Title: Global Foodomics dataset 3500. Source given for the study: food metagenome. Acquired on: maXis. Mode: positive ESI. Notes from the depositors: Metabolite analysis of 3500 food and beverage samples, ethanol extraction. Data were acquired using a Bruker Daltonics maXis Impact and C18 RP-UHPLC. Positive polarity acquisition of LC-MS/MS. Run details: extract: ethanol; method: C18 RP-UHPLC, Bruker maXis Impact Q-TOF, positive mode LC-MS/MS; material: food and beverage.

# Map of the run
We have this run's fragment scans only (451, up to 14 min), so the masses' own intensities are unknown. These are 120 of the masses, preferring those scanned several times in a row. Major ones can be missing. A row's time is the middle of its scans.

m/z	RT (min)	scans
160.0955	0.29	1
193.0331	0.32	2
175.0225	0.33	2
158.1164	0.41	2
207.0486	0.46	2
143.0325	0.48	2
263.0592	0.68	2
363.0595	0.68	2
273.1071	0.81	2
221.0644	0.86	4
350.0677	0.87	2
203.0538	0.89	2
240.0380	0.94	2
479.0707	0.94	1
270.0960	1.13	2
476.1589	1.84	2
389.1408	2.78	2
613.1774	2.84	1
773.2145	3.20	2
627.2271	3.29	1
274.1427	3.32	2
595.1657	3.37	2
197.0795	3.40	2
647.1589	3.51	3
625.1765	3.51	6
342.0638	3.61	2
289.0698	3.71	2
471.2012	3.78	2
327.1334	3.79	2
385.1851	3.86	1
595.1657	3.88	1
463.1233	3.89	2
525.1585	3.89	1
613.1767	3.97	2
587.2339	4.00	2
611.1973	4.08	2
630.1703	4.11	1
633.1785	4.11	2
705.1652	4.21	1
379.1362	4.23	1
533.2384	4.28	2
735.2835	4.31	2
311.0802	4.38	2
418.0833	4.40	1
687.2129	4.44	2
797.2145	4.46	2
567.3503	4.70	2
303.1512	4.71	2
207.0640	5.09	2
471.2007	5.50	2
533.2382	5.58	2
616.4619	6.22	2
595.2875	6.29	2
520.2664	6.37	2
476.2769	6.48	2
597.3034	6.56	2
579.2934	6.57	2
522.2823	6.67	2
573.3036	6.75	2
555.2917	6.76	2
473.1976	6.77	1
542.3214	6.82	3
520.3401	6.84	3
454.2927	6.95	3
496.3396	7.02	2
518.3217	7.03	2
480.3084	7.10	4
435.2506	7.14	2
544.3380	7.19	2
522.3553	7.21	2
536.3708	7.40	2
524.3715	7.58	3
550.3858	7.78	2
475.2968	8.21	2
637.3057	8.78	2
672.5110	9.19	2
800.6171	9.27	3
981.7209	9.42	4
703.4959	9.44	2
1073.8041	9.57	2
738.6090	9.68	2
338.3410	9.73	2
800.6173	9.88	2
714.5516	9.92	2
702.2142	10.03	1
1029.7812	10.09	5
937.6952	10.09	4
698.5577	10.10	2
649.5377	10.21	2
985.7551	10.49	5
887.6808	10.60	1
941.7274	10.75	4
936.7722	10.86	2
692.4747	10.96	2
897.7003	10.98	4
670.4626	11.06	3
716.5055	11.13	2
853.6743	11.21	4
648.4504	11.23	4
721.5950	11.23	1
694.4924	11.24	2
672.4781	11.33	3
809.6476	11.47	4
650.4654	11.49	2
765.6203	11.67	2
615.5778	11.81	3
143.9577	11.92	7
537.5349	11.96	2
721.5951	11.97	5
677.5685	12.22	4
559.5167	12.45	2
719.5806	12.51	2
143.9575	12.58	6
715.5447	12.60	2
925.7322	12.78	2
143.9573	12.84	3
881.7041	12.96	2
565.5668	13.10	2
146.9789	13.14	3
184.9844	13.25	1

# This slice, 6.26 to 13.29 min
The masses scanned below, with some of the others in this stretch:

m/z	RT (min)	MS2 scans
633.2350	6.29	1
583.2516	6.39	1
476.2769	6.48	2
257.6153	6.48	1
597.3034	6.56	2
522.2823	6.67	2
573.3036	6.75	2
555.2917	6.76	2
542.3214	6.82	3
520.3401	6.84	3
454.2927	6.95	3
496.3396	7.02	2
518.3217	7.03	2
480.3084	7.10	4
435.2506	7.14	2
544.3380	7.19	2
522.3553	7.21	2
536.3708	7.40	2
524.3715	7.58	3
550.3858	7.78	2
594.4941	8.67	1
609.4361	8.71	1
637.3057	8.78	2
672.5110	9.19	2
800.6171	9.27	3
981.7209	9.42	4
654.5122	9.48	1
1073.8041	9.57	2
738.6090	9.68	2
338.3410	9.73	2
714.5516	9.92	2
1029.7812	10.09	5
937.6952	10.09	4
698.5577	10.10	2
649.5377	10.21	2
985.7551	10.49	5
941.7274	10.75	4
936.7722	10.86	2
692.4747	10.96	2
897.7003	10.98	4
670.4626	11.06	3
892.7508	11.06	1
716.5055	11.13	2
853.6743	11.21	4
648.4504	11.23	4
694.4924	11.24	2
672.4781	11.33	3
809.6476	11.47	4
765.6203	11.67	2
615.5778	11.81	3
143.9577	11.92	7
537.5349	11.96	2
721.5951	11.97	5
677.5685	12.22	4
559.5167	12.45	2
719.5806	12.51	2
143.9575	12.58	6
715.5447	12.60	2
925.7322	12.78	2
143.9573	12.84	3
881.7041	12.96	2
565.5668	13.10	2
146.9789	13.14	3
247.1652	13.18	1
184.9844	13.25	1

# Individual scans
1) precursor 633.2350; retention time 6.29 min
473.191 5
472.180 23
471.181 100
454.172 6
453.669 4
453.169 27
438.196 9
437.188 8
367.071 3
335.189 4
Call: Losses from the precursor: C6H10O5 to 471.181, C6H12O6 to 453.169.

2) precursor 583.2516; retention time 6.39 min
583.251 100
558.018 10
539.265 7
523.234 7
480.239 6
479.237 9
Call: Composition C30H40NaO10+; not identified further.

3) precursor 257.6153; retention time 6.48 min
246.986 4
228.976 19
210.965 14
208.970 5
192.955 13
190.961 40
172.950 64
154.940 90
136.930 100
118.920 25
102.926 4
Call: Likely inorganic or metal-containing ion. Confidence 0.80.

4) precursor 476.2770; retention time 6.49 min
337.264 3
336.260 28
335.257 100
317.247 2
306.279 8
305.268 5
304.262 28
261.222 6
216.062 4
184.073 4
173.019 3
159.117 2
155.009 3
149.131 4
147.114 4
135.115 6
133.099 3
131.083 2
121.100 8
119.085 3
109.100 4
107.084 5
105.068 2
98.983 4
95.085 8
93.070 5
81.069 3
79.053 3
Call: lysophosphatidylethanolamine; LPE 18:3; C23H42NO7P; [M+H]+.
Peak assignments: 93.070 C7H9+; 95.085 C7H11+; 98.983 H4O4P+; 107.084 C8H11+; 121.100 C9H13+; 149.131 C11H17+; 216.062 C5H15NO6P+; 304.262 C20H34NO+; 335.257 C21H35O3+

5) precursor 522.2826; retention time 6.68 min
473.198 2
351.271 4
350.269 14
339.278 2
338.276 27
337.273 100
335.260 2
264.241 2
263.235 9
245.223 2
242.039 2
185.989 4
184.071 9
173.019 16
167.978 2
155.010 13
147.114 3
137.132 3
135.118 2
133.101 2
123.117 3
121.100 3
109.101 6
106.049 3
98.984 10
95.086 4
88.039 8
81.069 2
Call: Composition C24H45NO9P+; not identified further. Confidence 1.00. Likely class: Glycerophospholipids.
Peak assignments: 88.039 C3H6NO2+; 98.984 H4O4P+; 109.101 C8H13+; 173.019 C3H10O6P+; 184.071 C5H15NO4P+; 263.235 C18H31O+; 337.273 C21H37O3+

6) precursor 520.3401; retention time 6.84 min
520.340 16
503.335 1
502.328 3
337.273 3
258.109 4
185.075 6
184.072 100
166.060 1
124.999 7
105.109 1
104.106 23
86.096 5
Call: Fragments are those of a lysophosphatidylcholine. Mass fits LPC 18:2, C26H50NO7P, as [M+H]+. Double-bond position and branching are not determined.
Peak assignments: 86.096 C5H12N+; 104.106 C5H14NO+; 124.999 C2H6O4P+; 184.072 C5H15NO4P+; 520.340 C26H51NO7P+ precursor

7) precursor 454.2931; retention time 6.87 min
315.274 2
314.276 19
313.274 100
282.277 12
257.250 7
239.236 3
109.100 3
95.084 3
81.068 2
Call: Lipid: LPE 16:0 (C21H44NO7P, [M+H]+).
Peak assignments: 282.277 C18H36NO+

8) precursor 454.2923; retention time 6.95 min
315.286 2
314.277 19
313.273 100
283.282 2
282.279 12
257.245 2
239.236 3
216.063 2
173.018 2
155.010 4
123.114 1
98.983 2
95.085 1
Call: Fragments are those of a lysophosphatidylethanolamine. Mass fits LPE 16:0, C21H44NO7P, as [M+H]+. Branching and the place of the chain on the backbone are not determined.
Peak assignments: 282.279 C18H36NO+; 313.273 C19H37O3+

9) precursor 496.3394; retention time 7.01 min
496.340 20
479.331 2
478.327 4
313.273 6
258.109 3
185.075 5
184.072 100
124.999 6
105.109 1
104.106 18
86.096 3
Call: lysophosphatidylcholine; LPC 16:0; C24H50NO7P; [M+H]+.
Peak assignments: 104.106 C5H14NO+; 124.999 C2H6O4P+; 184.072 C5H15NO4P+; 313.273 C19H37O3+; 478.327 C24H49NO6P+ (loss of H2O); 496.340 C24H51NO7P+ precursor

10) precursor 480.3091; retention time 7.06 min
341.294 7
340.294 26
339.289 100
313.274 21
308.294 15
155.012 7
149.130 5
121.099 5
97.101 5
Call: [M+H]+ of LPE 18:1, C23H46NO7P (rule-based lipid annotation).
Peak assignments: 97.101 C7H13+; 308.294 C20H38NO+; 313.274 C22H35N+•; 339.289 C21H39O3+

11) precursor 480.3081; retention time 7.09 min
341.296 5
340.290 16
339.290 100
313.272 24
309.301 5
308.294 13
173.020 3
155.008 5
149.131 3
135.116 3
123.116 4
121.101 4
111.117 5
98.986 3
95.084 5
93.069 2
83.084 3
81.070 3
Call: Fragments are those of a lysophosphatidylethanolamine. Mass fits LPE 18:1, C23H46NO7P, as [M+H]+.
Peak assignments: 95.084 C7H11+; 111.117 C8H15+; 121.101 C9H13+; 123.116 C9H15+; 308.294 C20H38NO+; 313.272 C19H37O3+

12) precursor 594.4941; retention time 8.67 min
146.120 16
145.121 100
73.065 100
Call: Ion formula probably C32H68NO8+. Confidence 0.73.
Peak assignments: 73.065 C4H9O+; 145.121 C8H17O2+

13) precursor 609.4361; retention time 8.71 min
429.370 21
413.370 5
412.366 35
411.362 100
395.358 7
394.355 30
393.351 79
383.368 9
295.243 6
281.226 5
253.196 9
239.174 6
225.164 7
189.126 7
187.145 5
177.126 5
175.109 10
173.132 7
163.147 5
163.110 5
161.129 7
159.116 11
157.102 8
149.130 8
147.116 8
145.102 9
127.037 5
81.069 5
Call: Losses from the precursor: C6H12O6 to 429.370. By mass alone: 173.132 C13H17+, 163.147 C12H19+, 159.116 C12H15+, 147.116 C11H15+, 81.069 C6H9+.

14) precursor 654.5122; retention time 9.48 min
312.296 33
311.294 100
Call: [M+NH4]+ of C34H68O10; probably CCCCCCCCCCCCCCCCCC(=O)OCCOCCOCCOCCOCCOCCOCCOCCO or a near isomer. Confidence 0.73. Likely class: Fatty Acyls.
Peak assignments: 311.294 C20H39O2+

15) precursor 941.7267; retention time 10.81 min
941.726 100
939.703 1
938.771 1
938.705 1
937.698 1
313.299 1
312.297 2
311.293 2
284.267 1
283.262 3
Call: Ion formula probably C52H102NaO12+. This ion alone may not settle the call.

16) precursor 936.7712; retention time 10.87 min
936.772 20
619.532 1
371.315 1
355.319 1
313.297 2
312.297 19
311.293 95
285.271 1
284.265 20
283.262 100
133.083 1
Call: [M+NH4]+ of C52H102O12; probably CCCCCCCCCCCCCCCCCC(=O)OCCOCCOCCOCCOCCOCCOCCOCCOCCOC(=O)CCCCCCCCCCCCCCC or a near isomer. Confidence 0.75. Likely class: Glycerolipids.
Peak assignments: 283.262 C18H35O2+; 311.293 C20H39O2+; 936.772 C52H106NO12+ precursor

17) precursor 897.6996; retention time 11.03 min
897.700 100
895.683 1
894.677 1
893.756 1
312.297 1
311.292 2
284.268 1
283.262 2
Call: [M+Na]+ of C50H98O11; a weak lead is CCCCCCCCCCCCCCCCCC(=O)OCCOCCOCCOCCOCCOCCOCCOCCOC(=O)CCCCCCCCCCCCCCC or something close to it. This ion alone may not settle the call. Confidence 0.69.
Peak assignments: 283.262 C18H35O2+; 311.292 C20H39O2+; 897.700 C50H98NaO11+ precursor

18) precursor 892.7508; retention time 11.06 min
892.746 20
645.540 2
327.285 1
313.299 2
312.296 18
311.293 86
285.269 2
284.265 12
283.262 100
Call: [M+NH4]+ of C50H98O11; probably CCCCCCCCCCCCCCCCCC(=O)OCCOCCOCCOCCOCCOCCOCCOCCOC(=O)CCCCCCCCCCCCCCC or a near isomer. Confidence 0.75. Likely class: Glycerolipids.
Peak assignments: 283.262 C18H35O2+; 311.293 C20H39O2+; 892.746 C50H102NO11+ precursor

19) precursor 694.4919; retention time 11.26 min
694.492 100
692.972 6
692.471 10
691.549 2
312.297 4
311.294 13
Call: Ion formula probably C38H70NaO9+. What was isolated is the M+1 isotope of that ion.

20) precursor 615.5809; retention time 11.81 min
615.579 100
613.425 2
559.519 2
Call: Likely inorganic or metal-containing ion. This scan alone may not settle the call. Confidence 0.78.

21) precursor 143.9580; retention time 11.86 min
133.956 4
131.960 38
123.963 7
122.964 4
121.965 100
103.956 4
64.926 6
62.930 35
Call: Likely inorganic or metal-containing ion. Confidence 0.80.

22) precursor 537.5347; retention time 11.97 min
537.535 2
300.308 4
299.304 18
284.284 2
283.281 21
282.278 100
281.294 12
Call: [M+H]+ of C34H68N2O2; a weak lead is N-[2-(hexadecanoylamino)ethyl]hexadecanamide, CCCCCCCCCCCCCCCC(=O)NCCNC(=O)CCCCCCCCCCCCCCC or something close to it. Confidence 0.68. Likely class: Fatty Acyls.
Peak assignments: 281.294 C18H37N2+; 282.278 C18H36NO+; 299.304 C18H39N2O+; 537.535 C34H69N2O2+ precursor

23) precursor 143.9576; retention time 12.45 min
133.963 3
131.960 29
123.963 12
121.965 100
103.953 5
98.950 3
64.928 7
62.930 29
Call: Likely inorganic or metal-containing ion. Confidence 0.80.

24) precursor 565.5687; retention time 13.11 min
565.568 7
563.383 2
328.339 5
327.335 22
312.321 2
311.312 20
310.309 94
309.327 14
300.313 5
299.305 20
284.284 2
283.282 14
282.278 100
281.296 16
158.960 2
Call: [M+H]+ of C36H72N2O2; a weak lead is N-[2-(hexadecanoylamino)ethyl]octadecanamide, CCCCCCCCCCCCCCCCCC(=O)NCCNC(=O)CCCCCCCCCCCCCCC or something close to it. Confidence 0.56. Likely class: Fatty Acyls.
Peak assignments: 282.278 C18H36NO+; 299.305 C18H39N2O+; 310.309 C20H40NO+; 327.335 C20H43N2O+; 565.568 C36H73N2O2+ precursor

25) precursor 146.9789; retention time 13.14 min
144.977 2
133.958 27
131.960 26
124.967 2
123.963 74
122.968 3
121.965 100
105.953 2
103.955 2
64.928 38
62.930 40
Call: Likely inorganic or metal-containing ion. Confidence 0.80.

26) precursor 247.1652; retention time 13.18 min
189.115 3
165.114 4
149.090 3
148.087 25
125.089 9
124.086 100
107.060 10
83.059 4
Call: Ion formula probably C12H19N6+. Confidence 0.74.
Peak assignments: 83.059 C4H7N2+; 107.060 C6H7N2+; 124.086 C6H10N3+; 148.087 C8H10N3+ (loss of C4H9N3)

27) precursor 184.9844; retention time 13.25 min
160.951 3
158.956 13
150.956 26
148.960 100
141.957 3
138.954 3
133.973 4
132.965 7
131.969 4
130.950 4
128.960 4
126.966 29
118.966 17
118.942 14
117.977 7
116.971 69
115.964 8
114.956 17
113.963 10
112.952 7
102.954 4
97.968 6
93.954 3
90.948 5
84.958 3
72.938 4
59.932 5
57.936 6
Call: Likely inorganic or metal-containing ion. Confidence 0.80.

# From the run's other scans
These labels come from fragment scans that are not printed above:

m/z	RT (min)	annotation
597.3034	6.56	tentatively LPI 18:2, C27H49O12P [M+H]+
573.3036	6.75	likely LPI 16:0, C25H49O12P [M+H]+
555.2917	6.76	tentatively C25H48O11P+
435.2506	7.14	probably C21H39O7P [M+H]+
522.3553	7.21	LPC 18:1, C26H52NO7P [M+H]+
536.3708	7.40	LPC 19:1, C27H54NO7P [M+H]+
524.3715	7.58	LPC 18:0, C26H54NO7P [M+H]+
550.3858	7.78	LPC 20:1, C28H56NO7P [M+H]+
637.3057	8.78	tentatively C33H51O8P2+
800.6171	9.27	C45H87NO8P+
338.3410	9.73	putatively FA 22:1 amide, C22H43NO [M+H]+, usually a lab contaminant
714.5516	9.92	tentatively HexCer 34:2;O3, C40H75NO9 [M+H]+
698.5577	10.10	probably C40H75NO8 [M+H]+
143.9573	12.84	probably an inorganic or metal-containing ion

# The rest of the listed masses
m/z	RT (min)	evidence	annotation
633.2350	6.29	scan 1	unlabelled
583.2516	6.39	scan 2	probably C30H40NaO10+
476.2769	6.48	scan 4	LPE 18:3, C23H42NO7P [M+H]+
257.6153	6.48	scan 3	probably an inorganic or metal-containing ion
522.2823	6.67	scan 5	C24H45NO9P+
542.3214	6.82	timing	probably [M+Na]+ of the molecule that gives 520.3401 (LPC 18:2)
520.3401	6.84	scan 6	LPC 18:2, C26H50NO7P [M+H]+
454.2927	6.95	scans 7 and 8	LPE 16:0, C21H44NO7P [M+H]+
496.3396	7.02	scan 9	LPC 16:0, C24H50NO7P [M+H]+
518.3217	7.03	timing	probably [M+Na]+ of the molecule that gives 496.3396 (LPC 16:0)
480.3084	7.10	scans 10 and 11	LPE 18:1, C23H46NO7P [M+H]+
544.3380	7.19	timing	probably [M+Na]+ of the molecule that gives 522.3553 (LPC 18:1)
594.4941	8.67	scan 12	tentatively C32H68NO8+
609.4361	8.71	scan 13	unlabelled
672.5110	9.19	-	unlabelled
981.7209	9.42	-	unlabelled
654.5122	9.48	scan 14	likely CCCCCCCCCCCCCCCCCC(=O)OCCOCCOCCOCCOCCOCCOCCOCCO or an isomer, C34H68O10 [M+NH4]+, usually a lab contaminant
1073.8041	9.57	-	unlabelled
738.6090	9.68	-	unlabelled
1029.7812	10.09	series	probably an ethoxylated polymer, in a series 44.026 Da apart in neutral mass
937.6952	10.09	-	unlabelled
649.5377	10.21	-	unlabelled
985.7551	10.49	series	probably an ethoxylated polymer, in a series 44.026 Da apart in neutral mass
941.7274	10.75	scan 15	tentatively C52H102NaO12+, in a PEG-type series, so probably a contaminant
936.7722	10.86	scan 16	likely CCCCCCCCCCCCCCCCCC(=O)OCCOCCOCCOCCOCCOCCOCCOCCOCCOC(=O)CCCCCCCCCCCCCCC or an isomer, C52H102O12 [M+NH4]+, usually a lab contaminant
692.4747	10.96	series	probably an ethoxylated polymer, in a series 44.026 Da apart in neutral mass
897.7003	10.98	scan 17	tentatively CCCCCCCCCCCCCCCCCC(=O)OCCOCCOCCOCCOCCOCCOCCOCCOC(=O)CCCCCCCCCCCCCCC or an isomer, C50H98O11 [M+Na]+, usually a lab contaminant
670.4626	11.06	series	probably an ethoxylated polymer, in a series 44.026 Da apart in neutral mass
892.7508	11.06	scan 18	likely CCCCCCCCCCCCCCCCCC(=O)OCCOCCOCCOCCOCCOCCOCCOCCOC(=O)CCCCCCCCCCCCCCC or an isomer, C50H98O11 [M+NH4]+, usually a lab contaminant
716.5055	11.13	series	probably an ethoxylated polymer, in a series 44.026 Da apart in neutral mass
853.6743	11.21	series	probably an ethoxylated polymer, in a series 44.026 Da apart in neutral mass
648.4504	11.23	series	probably an ethoxylated polymer, in a series 44.026 Da apart in neutral mass
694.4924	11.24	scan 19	perhaps an isotope peak of C38H70NaO9+, in a PEG-type series, so probably a contaminant
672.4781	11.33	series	probably an ethoxylated polymer, in a series 44.026 Da apart in neutral mass
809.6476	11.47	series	probably an ethoxylated polymer, in a series 44.026 Da apart in neutral mass
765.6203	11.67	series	probably an ethoxylated polymer, in a series 44.026 Da apart in neutral mass
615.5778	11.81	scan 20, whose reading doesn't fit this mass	unlabelled
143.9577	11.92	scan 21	probably an inorganic or metal-containing ion
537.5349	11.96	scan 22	tentatively N-[2-(hexadecanoylamino)ethyl]hexadecanamide or an isomer, C34H68N2O2 [M+H]+, usually a lab contaminant
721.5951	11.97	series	probably an ethoxylated polymer, in a series 44.026 Da apart in neutral mass
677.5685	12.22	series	probably an ethoxylated polymer, in a series 44.026 Da apart in neutral mass
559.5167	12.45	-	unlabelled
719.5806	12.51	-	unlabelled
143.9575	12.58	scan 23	probably an inorganic or metal-containing ion
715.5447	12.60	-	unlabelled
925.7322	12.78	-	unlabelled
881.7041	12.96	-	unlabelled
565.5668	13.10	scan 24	tentatively N-[2-(hexadecanoylamino)ethyl]octadecanamide or an isomer, C36H72N2O2 [M+H]+, usually a lab contaminant
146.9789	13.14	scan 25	probably an inorganic or metal-containing ion
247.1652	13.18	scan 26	tentatively C12H19N6+
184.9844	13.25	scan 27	probably an inorganic or metal-containing ion

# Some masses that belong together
- At 6.84 min, 2 masses probably come from one molecule, LPC 18:2 (C26H50NO7P): 520.3401 [M+H]+ and 542.3214 [M+Na]+.
- At 7.02 min, 2 masses probably come from one molecule, LPC 16:0 (C24H50NO7P): 496.3396 [M+H]+ and 518.3217 [M+Na]+.
- At 7.21 min, 2 masses probably come from one molecule, LPC 18:1 (C26H52NO7P): 522.3553 [M+H]+ and 544.3380 [M+Na]+.